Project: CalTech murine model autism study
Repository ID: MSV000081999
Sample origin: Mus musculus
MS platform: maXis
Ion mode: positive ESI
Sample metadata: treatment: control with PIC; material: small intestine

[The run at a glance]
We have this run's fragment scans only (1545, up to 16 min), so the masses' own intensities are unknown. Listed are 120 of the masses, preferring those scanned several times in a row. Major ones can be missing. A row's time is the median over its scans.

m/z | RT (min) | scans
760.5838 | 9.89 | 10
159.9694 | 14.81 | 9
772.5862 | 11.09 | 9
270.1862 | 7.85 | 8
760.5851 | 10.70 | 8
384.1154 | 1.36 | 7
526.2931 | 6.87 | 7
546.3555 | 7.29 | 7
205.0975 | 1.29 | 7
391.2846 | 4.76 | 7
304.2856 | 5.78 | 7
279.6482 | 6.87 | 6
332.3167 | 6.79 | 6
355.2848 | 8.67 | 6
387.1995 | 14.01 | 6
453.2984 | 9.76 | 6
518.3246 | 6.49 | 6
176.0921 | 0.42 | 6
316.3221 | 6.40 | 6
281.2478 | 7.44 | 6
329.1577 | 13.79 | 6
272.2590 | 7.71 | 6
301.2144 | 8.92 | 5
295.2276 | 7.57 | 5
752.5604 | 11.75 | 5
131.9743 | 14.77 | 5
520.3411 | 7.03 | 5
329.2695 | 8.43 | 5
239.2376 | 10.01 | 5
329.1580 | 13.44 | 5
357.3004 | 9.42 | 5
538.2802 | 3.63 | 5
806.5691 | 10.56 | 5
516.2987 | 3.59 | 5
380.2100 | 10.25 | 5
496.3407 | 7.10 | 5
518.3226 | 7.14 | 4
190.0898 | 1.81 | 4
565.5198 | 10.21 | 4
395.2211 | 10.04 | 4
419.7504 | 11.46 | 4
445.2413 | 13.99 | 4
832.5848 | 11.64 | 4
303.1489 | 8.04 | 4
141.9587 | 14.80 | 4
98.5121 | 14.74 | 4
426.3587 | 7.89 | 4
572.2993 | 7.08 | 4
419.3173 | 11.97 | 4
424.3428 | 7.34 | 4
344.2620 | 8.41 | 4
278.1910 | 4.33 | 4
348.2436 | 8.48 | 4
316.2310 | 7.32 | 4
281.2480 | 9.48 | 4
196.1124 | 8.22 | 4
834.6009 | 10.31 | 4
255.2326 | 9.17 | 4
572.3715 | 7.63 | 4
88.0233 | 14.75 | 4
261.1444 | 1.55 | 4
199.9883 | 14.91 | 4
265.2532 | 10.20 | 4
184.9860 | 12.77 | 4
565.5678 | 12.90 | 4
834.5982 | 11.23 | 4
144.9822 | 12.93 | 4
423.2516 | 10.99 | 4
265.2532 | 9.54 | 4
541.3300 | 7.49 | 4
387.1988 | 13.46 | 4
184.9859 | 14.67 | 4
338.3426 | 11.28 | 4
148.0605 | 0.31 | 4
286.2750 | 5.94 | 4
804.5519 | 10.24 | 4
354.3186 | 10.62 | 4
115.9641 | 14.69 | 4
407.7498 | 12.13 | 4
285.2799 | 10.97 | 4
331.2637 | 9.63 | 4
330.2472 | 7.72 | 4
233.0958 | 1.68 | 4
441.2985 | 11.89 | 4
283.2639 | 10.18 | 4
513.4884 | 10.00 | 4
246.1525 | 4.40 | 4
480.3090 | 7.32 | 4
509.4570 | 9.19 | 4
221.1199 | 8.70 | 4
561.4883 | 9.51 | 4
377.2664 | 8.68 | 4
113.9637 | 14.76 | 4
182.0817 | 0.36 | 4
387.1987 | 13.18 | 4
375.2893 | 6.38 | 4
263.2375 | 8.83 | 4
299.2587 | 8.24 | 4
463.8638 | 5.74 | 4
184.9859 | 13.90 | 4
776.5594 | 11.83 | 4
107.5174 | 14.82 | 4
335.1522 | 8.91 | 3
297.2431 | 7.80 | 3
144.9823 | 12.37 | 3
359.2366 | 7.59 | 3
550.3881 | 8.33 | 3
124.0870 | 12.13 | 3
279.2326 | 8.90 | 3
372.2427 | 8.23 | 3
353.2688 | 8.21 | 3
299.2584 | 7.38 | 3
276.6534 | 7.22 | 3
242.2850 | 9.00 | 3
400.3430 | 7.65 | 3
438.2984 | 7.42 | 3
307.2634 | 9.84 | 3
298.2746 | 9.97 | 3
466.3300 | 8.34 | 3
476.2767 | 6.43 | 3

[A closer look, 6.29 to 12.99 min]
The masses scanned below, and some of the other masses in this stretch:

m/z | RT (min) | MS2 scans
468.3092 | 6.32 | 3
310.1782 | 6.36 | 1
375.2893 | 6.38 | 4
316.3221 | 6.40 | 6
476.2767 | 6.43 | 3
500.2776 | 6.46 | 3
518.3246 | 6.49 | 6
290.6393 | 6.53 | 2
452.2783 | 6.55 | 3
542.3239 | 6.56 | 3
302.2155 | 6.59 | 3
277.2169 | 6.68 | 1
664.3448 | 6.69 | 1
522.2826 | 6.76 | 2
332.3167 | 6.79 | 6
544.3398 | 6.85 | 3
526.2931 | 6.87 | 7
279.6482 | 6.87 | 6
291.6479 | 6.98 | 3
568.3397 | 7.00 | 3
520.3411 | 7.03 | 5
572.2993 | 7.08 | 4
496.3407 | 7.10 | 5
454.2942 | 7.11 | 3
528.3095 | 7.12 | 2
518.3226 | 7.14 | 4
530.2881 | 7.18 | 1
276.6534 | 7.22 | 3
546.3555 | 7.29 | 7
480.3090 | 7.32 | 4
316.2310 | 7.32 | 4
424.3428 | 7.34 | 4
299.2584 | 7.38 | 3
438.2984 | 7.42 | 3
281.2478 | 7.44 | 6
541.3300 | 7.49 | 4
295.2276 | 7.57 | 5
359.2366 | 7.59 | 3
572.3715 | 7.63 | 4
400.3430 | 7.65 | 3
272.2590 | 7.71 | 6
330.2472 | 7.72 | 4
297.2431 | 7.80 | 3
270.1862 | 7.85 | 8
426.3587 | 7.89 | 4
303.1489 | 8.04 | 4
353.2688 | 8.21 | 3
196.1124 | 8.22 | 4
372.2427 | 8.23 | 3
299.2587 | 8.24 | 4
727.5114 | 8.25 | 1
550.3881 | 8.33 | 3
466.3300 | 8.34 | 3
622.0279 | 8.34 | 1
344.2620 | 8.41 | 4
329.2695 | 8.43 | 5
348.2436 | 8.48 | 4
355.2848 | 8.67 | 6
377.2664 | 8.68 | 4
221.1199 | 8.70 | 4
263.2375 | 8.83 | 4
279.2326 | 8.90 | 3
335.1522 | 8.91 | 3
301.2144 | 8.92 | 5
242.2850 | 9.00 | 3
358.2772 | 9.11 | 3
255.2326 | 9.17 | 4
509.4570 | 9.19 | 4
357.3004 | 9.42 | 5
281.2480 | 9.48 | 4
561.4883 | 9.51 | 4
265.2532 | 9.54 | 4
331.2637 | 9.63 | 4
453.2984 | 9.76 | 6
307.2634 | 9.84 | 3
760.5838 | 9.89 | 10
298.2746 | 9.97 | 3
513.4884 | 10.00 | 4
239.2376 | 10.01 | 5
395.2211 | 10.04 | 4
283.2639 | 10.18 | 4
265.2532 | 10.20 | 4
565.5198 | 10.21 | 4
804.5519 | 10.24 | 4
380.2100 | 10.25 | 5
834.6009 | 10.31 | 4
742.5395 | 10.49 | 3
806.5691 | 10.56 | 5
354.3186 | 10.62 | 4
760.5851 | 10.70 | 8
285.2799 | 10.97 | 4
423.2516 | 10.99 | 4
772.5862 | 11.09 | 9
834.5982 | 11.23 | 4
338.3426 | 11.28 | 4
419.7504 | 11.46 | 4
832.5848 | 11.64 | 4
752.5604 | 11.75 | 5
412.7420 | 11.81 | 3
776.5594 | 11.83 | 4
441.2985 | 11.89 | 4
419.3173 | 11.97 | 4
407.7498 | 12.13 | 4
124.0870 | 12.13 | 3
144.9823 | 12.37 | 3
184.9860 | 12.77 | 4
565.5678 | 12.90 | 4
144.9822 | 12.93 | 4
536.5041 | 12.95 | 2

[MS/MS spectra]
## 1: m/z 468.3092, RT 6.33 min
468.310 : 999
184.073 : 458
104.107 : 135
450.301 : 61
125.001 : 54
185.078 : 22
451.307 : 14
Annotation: Level 3: LPC 14:0 | C22H46NO7P | [M+H]+.
Peak assignments:
  104.107 C5H14NO+
  125.001 C2H6O4P+
  184.073 C5H15NO4P+
  468.310 C22H47NO7P+ precursor

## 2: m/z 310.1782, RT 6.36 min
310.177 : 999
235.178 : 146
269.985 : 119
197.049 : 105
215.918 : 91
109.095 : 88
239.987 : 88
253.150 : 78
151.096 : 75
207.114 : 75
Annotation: Tentative composition C18H25NNaO2+. This ion alone may not settle the call.

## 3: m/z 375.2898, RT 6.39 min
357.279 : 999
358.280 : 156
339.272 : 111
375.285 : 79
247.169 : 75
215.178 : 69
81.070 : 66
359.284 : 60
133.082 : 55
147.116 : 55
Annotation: The ion is C24H39O3+. Confidence 1.00.
Possible structures for C24H38O3 [M+H]+ (probability):
  CC(CCC(=O)O)C1CC(=O)C2C3CCC4CCCCC4(C)C3CCC12C 0.06
  CC(CCC(=O)O)C1CCC2C3CC(=O)C4CCCCC4(C)C3CCC12C 0.04
  CC(CCC(=O)O)C1CCC2C3C(=O)CC4CCCCC4(C)C3CCC12C 0.04
  something else 0.86
Peak assignments:
  81.070 C6H9+
  147.116 C11H15+
  247.169 C16H23O2+
  357.279 C24H37O2+ (H2O lost)

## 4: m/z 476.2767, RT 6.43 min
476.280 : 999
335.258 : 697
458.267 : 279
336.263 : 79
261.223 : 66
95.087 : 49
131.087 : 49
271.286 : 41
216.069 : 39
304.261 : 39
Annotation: [M+H]+ of LPE 18:3, C23H42NO7P (rule-based lipid annotation).
Peak assignments:
  131.087 C10H11+
  335.258 C21H35O3+
  458.267 C23H41NO6P+ (H2O lost)
  476.280 C23H43NO7P+ precursor

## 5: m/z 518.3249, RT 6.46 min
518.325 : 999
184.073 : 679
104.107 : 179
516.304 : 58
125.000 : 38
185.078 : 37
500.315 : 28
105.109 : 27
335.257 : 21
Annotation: Fragments are those of a lysophosphatidylcholine. Mass fits LPC 18:3, C26H48NO7P, as [M+H]+.
Peak assignments:
  104.107 C5H14NO+
  125.000 C2H6O4P+
  184.073 C5H15NO4P+
  500.315 C26H47NO6P+ (H2O lost)
  518.325 C26H49NO7P+ precursor

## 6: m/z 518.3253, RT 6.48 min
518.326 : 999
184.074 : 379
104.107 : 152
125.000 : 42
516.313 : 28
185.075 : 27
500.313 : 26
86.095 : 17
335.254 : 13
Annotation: Level 3: LPC 18:3 | C26H48NO7P | [M+H]+.
Peak assignments:
  104.107 C5H14NO+
  125.000 C2H6O4P+
  184.074 C5H15NO4P+
  500.313 C26H47NO6P+ (H2O lost)
  518.326 C26H49NO7P+ precursor

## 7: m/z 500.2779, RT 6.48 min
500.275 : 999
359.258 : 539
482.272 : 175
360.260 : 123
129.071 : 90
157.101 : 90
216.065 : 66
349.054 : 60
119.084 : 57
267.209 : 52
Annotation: Lipid: LPE 20:5 (C25H42NO7P, [M+H]+).
Peak assignments:
  157.101 C12H13+
  216.065 C12H10NO3+
  267.209 C13H32O3P+
  359.258 C23H35O3+
  500.275 C25H43NO7P+ precursor

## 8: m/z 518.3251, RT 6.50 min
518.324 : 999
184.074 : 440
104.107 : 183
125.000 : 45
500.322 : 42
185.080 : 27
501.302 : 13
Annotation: [M+H]+ of LPC 18:3, C26H48NO7P (rule-based lipid annotation). Double-bond position and branching are not determined.
Peak assignments:
  104.107 C5H14NO+
  125.000 C2H6O4P+
  184.074 C5H15NO4P+
  518.324 C26H49NO7P+ precursor

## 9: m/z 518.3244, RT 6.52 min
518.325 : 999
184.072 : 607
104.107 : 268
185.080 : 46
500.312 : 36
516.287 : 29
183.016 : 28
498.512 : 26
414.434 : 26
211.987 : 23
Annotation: Lipid: LPC 18:3 (C26H48NO7P, [M+H]+).
Peak assignments:
  104.107 C5H14NO+
  518.325 C26H49NO7P+ precursor

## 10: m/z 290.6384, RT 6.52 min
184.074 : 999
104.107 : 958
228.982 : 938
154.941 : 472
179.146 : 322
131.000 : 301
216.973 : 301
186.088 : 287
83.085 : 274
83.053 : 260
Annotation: Fragments with one fitting formula: 83.085 C6H11+.

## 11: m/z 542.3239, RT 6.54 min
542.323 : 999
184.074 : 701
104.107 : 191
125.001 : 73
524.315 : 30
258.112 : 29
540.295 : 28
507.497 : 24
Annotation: [M+H]+ of LPC 20:5, C28H48NO7P (rule-based lipid annotation).
Peak assignments:
  104.107 C5H14NO+
  125.001 C2H6O4P+
  184.074 C5H15NO4P+
  258.112 C15H16NO3+
  524.315 C28H47NO6P+ (H2O lost)
  542.323 C28H49NO7P+ precursor

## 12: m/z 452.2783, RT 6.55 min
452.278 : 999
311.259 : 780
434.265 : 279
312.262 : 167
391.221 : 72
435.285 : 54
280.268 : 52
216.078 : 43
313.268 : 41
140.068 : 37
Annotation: [M+H]+ of LPE 16:1, C21H42NO7P (rule-based lipid annotation). Double-bond position and branching are not determined.
Peak assignments:
  216.078 C9H15NO3P+
  311.259 C19H35O3+
  452.278 C21H43NO7P+ precursor

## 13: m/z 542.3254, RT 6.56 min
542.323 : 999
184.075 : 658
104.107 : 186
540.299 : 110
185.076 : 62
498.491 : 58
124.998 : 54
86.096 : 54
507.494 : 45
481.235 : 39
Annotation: lysophosphatidylcholine; LPC 20:5; C28H48NO7P; [M+H]+.
Peak assignments:
  86.096 C5H12N+
  104.107 C5H14NO+
  542.323 C28H49NO7P+ precursor

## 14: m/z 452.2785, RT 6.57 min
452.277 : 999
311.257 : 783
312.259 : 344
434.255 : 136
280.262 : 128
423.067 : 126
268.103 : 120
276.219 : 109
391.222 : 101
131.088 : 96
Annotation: Level 3: LPE 16:1 | C21H42NO7P | [M+H]+.

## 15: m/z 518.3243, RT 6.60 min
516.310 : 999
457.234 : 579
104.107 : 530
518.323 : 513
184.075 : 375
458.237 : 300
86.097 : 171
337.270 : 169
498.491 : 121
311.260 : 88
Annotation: [M+H]+ of LPC 18:3, C26H48NO7P (rule-based lipid annotation).
Peak assignments:
  86.097 C5H12N+
  104.107 C5H14NO+
  184.075 C12H10NO+
  311.260 C19H35O3+
  518.323 C26H49NO7P+ precursor

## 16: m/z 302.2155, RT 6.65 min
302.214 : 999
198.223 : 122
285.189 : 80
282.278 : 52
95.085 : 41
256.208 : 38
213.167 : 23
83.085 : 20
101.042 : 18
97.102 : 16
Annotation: Ion C16H32NO2S+, likely [M+H]+ of C16H31NO2S; structure open. Confidence 0.90. Likely class: Carboxylic acids and derivatives.
Possible structures for C16H31NO2S [M+H]+ (probability):
  2-dodecyl-1,3-thiazolidine-4-carboxylic acid, CCCCCCCCCCCCC1NC(C(=O)O)CS1 0.48
  something else 0.52
Peak assignments:
  83.085 C6H11+
  95.085 C7H11+
  97.102 C7H13+
  101.042 C5H9S+
  198.223 C13H28N+
  213.167 C13H25S+ (C3H7NO2 lost)
  285.189 C16H29O2S+ (NH3 lost)
  302.214 C16H32NO2S+ precursor

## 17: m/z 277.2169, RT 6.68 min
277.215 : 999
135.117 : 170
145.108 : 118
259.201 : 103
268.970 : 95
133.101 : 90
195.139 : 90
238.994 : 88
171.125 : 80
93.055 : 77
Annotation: Fragments with one fitting formula: 135.117 C10H15+, 133.101 C10H13+.

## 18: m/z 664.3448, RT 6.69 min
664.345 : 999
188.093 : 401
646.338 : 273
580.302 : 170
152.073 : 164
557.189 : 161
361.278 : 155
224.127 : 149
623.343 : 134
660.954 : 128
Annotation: Tentative composition C31H55NO12P+. A better scan would help confirm this.

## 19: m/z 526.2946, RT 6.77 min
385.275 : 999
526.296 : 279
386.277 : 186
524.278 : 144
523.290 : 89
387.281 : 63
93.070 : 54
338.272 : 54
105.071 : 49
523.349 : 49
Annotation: LPE 22:6, C27H44NO7P, [M+H]+; lysophosphatidylethanolamine by its class-specific fragments.
Peak assignments:
  93.070 C7H9+
  105.071 C8H9+
  385.275 C25H37O3+
  526.296 C27H45NO7P+ precursor

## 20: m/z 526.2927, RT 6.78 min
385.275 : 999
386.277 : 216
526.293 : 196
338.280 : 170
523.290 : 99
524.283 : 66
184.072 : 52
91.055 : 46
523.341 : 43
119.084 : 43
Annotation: The ion is C27H45NO7P+. Confidence 1.00.
Peak assignments:
  91.055 C7H7+
  385.275 C25H37O3+
  526.293 C27H45NO7P+ precursor

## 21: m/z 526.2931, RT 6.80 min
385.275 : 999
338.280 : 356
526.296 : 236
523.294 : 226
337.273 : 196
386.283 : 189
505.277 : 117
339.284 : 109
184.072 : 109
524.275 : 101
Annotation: The ion is C27H45NO7P+. Confidence 1.00. Likely class: Glycerophospholipids.
Peak assignments:
  337.273 C21H37O3+
  385.275 C25H37O3+
  386.283 C21H41NO3P+
  526.296 C27H45NO7P+ precursor

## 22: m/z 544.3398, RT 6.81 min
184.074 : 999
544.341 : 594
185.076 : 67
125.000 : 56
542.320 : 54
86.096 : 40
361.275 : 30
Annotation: Ion C28H51NO7P+, likely [M+H]+ of C28H50NO7P; structure open. Confidence 0.96.
Peak assignments:
  125.000 C2H6O4P+
  184.074 C5H15NO4P+
  544.341 C28H51NO7P+ precursor

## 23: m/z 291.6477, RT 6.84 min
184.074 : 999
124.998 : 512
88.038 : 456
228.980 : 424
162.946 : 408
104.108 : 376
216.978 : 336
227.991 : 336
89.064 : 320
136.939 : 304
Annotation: No annotation.

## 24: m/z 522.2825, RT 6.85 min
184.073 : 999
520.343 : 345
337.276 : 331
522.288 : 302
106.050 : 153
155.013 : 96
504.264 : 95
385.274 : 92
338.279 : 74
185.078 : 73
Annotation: Tentatively the lipid LPS 18:2 (C24H44NO9P, [M+H]+). A better scan would help confirm this. Confidence 0.67.
Peak assignments:
  106.050 C3H8NO3+
  184.073 C5H15NO4P+
  522.288 C24H45NO9P+ precursor

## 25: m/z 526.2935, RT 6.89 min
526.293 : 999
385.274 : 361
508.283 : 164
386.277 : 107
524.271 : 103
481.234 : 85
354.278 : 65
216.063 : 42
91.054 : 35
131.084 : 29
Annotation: The ion is C27H45NO7P+. Confidence 1.00.
Peak assignments:
  91.054 C7H7+
  216.063 C5H15NO6P+
  385.274 C25H37O3+
  481.234 C25H38O7P+ (C2H7N lost)
  508.283 C27H43NO6P+ (H2O lost)
  526.293 C27H45NO7P+ precursor

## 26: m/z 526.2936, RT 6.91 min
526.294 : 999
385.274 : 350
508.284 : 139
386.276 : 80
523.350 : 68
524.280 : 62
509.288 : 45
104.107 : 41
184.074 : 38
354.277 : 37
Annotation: The ion is C27H45NO7P+. Confidence 1.00.
Peak assignments:
  104.107 C5H14NO+
  184.074 C5H15NO4P+
  385.274 C25H37O3+
  508.284 C27H43NO6P+ (H2O lost)
  526.294 C27H45NO7P+ precursor

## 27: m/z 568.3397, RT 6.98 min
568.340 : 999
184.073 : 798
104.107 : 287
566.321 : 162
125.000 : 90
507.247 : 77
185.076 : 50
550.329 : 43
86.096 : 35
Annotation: LPC 22:6, C30H50NO7P, [M+H]+; lysophosphatidylcholine by its class-specific fragments.
Peak assignments:
  86.096 C5H12N+
  104.107 C5H14NO+
  125.000 C2H6O4P+
  184.073 C5H15NO4P+
  550.329 C30H49NO6P+ (H2O lost)
  568.340 C30H51NO7P+ precursor

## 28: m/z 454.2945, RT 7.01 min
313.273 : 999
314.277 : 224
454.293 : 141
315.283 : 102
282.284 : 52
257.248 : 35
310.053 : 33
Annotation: LPE 16:0, C21H44NO7P, [M+H]+; lysophosphatidylethanolamine by its class-specific fragments. Branching and the place of the chain on the backbone are not determined.
Peak assignments:
  313.273 C19H37O3+

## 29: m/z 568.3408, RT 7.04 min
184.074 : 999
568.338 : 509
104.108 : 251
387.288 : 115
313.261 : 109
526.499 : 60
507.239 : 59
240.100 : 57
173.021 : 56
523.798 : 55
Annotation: LPC 22:6, C30H50NO7P, [M+H]+; lysophosphatidylcholine by its class-specific fragments. Double-bond position and branching are not determined.
Peak assignments:
  104.108 C5H14NO+
  173.021 C3H10O6P+
  184.074 C5H15NO4P+
  240.100 C8H19NO5P+
  568.338 C30H51NO7P+ precursor

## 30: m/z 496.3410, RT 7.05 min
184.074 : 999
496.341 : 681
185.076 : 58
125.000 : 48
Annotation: The ion is C24H51NO7P+. Confidence 0.99.
Peak assignments:
  125.000 C2H6O4P+
  184.074 C5H15NO4P+
  496.341 C24H51NO7P+ precursor

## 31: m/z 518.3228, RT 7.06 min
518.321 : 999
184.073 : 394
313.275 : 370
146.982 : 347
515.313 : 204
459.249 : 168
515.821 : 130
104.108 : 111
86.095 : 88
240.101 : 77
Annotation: The ion is C24H50NNaO7P+. Confidence 0.99.
Peak assignments:
  104.108 C5H14NO+
  146.982 C2H5NaO4P+
  313.275 C19H37O3+
  459.249 C21H41NaO7P+ (C3H9N lost)
  518.321 C24H50NNaO7P+ precursor

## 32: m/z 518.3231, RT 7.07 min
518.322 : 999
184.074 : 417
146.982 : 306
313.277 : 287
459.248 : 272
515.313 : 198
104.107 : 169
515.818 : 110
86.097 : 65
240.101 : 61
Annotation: The ion is C24H50NNaO7P+. Confidence 0.99.
Peak assignments:
  86.097 C5H12N+
  104.107 C5H14NO+
  146.982 C2H5NaO4P+
  313.277 C22H35N+•
  459.248 C21H41NaO7P+ (C3H9N lost)
  518.322 C24H50NNaO7P+ precursor

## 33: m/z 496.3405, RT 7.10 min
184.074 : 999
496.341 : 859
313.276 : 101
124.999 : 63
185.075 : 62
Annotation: The ion is C24H51NO7P+. Confidence 0.99.
Peak assignments:
  184.074 C5H15NO4P+
  313.276 C22H35N+•
  496.341 C24H51NO7P+ precursor

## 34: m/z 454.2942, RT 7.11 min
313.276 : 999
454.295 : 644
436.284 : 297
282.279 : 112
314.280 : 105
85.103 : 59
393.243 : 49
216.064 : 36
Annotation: Level 3: LPE 16:0 | C21H44NO7P | [M+H]+.
Peak assignments:
  282.279 C18H36NO+
  436.284 C21H43NO6P+ (H2O lost)
  454.295 C21H45NO7P+ precursor

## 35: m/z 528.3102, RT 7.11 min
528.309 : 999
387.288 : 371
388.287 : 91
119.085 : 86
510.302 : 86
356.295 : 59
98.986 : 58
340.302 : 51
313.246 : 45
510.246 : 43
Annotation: Lipid: LPE 22:5 (C27H46NO7P, [M+H]+).
Peak assignments:
  119.085 C9H11+
  356.295 C24H38NO+
  387.288 C25H39O3+
  528.309 C27H47NO7P+ precursor

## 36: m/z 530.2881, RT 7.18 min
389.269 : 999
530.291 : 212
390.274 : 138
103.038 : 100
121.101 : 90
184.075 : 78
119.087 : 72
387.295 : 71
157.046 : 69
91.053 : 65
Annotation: The ion is C26H45NO8P+. Confidence 0.92. Likely class: Glycerophospholipids.
Peak assignments:
  103.038 C4H7O3+
  121.101 C9H13+
  389.269 C24H37O4+
  530.291 C26H45NO8P+ precursor

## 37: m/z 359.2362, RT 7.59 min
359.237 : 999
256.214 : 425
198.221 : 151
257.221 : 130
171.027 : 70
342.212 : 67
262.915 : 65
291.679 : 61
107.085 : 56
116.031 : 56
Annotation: Fragments with one fitting formula: 107.085 C8H11+.

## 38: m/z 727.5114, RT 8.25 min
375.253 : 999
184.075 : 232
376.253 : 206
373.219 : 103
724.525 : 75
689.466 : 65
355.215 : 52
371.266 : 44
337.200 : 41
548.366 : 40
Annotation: Tentative composition C42H72NaO8+. A better scan would help confirm this. Confidence 0.90.
Peak assignments:
  337.200 C19H29O5+
  373.219 C17H34NaO7+
  375.253 C23H35O4+

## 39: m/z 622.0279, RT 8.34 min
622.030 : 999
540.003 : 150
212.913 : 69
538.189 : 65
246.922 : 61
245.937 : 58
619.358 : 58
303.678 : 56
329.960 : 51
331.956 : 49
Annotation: Unassigned.

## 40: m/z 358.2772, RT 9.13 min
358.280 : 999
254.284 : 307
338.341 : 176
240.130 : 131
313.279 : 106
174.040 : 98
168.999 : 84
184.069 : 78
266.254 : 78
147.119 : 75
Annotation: Unassigned.

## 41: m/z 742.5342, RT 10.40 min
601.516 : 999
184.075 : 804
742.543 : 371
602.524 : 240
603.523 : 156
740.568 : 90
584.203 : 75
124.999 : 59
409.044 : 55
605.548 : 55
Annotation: Tentative composition C39H78NNaO8P+. This ion alone may not settle the call. Confidence 0.56.
Peak assignments:
  601.516 C37H70NaO4+
  605.548 C37H74NaO4+
  742.543 C39H78NNaO8P+ precursor

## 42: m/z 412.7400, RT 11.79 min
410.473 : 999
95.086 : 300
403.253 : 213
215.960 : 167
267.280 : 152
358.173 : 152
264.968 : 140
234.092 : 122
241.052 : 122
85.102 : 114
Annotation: Fragments with one fitting formula: 95.086 C7H11+.

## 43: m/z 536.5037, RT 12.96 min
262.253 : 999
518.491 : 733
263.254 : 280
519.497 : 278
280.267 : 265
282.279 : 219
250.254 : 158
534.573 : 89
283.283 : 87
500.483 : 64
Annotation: The ion is C34H66NO3+. A better scan would help confirm this.

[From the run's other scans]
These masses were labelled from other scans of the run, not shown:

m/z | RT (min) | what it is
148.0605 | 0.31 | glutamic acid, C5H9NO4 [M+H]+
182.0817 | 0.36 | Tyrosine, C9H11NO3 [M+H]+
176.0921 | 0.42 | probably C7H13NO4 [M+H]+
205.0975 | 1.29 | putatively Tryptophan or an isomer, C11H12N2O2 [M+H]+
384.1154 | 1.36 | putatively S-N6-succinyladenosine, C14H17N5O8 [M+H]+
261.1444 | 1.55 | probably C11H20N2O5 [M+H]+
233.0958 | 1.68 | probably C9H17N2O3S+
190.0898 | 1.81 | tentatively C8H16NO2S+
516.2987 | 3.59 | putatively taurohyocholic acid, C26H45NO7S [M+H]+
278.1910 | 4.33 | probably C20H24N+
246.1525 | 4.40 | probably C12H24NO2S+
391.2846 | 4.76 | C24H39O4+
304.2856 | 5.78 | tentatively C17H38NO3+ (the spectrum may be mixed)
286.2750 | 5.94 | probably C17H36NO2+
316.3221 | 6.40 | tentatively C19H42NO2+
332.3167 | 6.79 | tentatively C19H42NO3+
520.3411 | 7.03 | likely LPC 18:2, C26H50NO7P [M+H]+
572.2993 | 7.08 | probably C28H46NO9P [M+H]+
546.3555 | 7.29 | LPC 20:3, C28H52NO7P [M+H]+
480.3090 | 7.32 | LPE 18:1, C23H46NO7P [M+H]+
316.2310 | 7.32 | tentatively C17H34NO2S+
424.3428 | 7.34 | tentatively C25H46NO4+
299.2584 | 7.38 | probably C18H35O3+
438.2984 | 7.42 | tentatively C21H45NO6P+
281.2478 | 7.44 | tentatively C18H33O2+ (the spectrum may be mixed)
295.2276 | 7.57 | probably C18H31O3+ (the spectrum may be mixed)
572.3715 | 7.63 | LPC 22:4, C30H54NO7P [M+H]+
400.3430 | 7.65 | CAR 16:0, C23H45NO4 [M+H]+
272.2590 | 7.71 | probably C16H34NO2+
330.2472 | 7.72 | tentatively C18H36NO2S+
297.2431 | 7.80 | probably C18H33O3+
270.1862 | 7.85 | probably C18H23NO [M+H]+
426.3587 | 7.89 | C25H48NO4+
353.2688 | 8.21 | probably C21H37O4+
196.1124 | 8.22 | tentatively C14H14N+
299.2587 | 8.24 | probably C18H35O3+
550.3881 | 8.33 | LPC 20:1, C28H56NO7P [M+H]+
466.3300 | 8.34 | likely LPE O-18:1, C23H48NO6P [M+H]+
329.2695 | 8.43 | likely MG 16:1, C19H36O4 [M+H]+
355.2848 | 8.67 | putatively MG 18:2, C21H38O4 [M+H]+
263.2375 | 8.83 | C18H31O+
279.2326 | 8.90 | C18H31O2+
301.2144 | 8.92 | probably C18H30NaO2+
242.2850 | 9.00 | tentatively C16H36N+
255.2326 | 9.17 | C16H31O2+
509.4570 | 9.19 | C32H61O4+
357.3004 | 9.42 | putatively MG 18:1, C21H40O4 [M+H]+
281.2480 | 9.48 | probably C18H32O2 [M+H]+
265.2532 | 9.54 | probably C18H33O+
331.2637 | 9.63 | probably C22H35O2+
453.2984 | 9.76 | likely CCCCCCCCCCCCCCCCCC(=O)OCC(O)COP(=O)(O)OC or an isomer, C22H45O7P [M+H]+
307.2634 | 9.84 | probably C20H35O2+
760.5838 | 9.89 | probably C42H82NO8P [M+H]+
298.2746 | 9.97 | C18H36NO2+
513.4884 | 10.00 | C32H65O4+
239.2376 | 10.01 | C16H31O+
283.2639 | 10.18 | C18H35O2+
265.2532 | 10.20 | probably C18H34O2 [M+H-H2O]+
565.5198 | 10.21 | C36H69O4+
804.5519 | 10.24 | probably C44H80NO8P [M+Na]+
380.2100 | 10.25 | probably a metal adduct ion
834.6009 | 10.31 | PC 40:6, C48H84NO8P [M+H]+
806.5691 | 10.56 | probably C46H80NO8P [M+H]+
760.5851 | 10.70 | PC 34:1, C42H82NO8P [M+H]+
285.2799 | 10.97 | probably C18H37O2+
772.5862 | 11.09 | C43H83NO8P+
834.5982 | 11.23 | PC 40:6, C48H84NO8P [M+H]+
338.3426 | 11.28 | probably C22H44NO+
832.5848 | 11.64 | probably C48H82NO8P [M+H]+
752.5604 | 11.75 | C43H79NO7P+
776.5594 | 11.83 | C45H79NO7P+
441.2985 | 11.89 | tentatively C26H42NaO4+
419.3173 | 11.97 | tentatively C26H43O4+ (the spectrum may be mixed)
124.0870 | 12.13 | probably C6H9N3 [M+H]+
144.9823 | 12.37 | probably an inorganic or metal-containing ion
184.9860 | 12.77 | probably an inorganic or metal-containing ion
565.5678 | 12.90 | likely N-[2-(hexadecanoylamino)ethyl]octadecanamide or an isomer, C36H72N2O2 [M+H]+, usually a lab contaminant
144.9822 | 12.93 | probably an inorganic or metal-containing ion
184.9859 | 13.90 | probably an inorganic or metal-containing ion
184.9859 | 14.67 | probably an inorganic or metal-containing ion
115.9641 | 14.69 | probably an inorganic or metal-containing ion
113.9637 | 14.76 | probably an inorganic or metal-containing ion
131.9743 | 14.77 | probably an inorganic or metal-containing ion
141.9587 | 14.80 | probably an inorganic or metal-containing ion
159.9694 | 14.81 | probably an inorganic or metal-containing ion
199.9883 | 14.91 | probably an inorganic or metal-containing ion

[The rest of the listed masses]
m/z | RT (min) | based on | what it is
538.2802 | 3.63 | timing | probably [M+Na]+ of the molecule that gives 516.2987 (putatively taurohyocholic acid)
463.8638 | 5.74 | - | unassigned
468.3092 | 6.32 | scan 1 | LPC 14:0, C22H46NO7P [M+H]+
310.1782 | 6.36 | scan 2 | tentatively C18H25NNaO2+
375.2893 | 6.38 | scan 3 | C24H39O3+
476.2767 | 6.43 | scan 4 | LPE 18:3, C23H42NO7P [M+H]+
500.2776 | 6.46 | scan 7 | LPE 20:5, C25H42NO7P [M+H]+
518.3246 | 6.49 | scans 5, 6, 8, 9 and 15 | LPC 18:3, C26H48NO7P [M+H]+
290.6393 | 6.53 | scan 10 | unassigned
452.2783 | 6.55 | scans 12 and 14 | LPE 16:1, C21H42NO7P [M+H]+
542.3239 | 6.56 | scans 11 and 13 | LPC 20:5, C28H48NO7P [M+H]+
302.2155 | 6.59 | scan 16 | probably C16H31NO2S [M+H]+
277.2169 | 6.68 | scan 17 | unassigned
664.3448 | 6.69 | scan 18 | tentatively C31H55NO12P+
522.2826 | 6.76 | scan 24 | tentatively LPS 18:2, C24H44NO9P [M+H]+
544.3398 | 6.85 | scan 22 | probably C28H50NO7P [M+H]+
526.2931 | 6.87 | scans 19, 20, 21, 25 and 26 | LPE 22:6, C27H44NO7P [M+H]+
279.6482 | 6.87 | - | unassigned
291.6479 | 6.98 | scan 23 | unassigned
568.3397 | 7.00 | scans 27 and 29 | LPC 22:6, C30H50NO7P [M+H]+
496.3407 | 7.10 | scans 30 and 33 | C24H51NO7P+
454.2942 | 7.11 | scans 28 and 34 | LPE 16:0, C21H44NO7P [M+H]+
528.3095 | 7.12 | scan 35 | LPE 22:5, C27H46NO7P [M+H]+
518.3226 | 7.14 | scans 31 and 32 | C24H50NNaO7P+
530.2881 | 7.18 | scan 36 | C26H45NO8P+
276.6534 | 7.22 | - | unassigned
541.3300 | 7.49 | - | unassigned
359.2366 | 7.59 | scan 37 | unassigned
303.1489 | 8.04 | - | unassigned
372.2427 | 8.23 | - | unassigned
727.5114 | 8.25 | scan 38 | tentatively C42H72NaO8+
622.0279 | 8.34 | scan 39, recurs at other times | unassigned (perhaps background, or a peak's tail)
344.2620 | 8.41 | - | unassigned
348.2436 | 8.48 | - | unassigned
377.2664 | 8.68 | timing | probably [M+Na]+ of the molecule that gives 355.2848 (putatively MG 18:2)
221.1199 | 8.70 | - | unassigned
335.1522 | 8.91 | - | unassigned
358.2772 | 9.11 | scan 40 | unassigned
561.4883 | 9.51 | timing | probably [2M+H]+ of the molecule that gives 281.2480 (C18H32O2)
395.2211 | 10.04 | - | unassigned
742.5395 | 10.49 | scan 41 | tentatively C39H78NNaO8P+
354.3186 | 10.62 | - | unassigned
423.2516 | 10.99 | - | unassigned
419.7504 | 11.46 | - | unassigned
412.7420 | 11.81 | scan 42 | unassigned
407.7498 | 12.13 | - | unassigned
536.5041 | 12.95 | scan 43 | probably C34H66NO3+
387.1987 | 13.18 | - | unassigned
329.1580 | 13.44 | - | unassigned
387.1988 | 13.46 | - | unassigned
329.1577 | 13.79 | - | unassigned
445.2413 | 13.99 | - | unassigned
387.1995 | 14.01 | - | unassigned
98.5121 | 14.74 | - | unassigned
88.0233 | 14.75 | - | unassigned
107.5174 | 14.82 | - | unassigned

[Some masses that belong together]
- At 3.59 min, 2 masses probably come from one molecule, putatively taurohyocholic acid (C26H45NO7S): 516.2987 [M+H]+ and 538.2802 [M+Na]+.
- At 8.67 min, 2 masses probably come from one molecule, putatively MG 18:2 (C21H38O4): 355.2848 [M+H]+ and 377.2664 [M+Na]+.
- At 9.48 min, 2 masses probably come from one molecule, C18H32O2: 281.2480 [M+H]+ and 561.4883 [2M+H]+.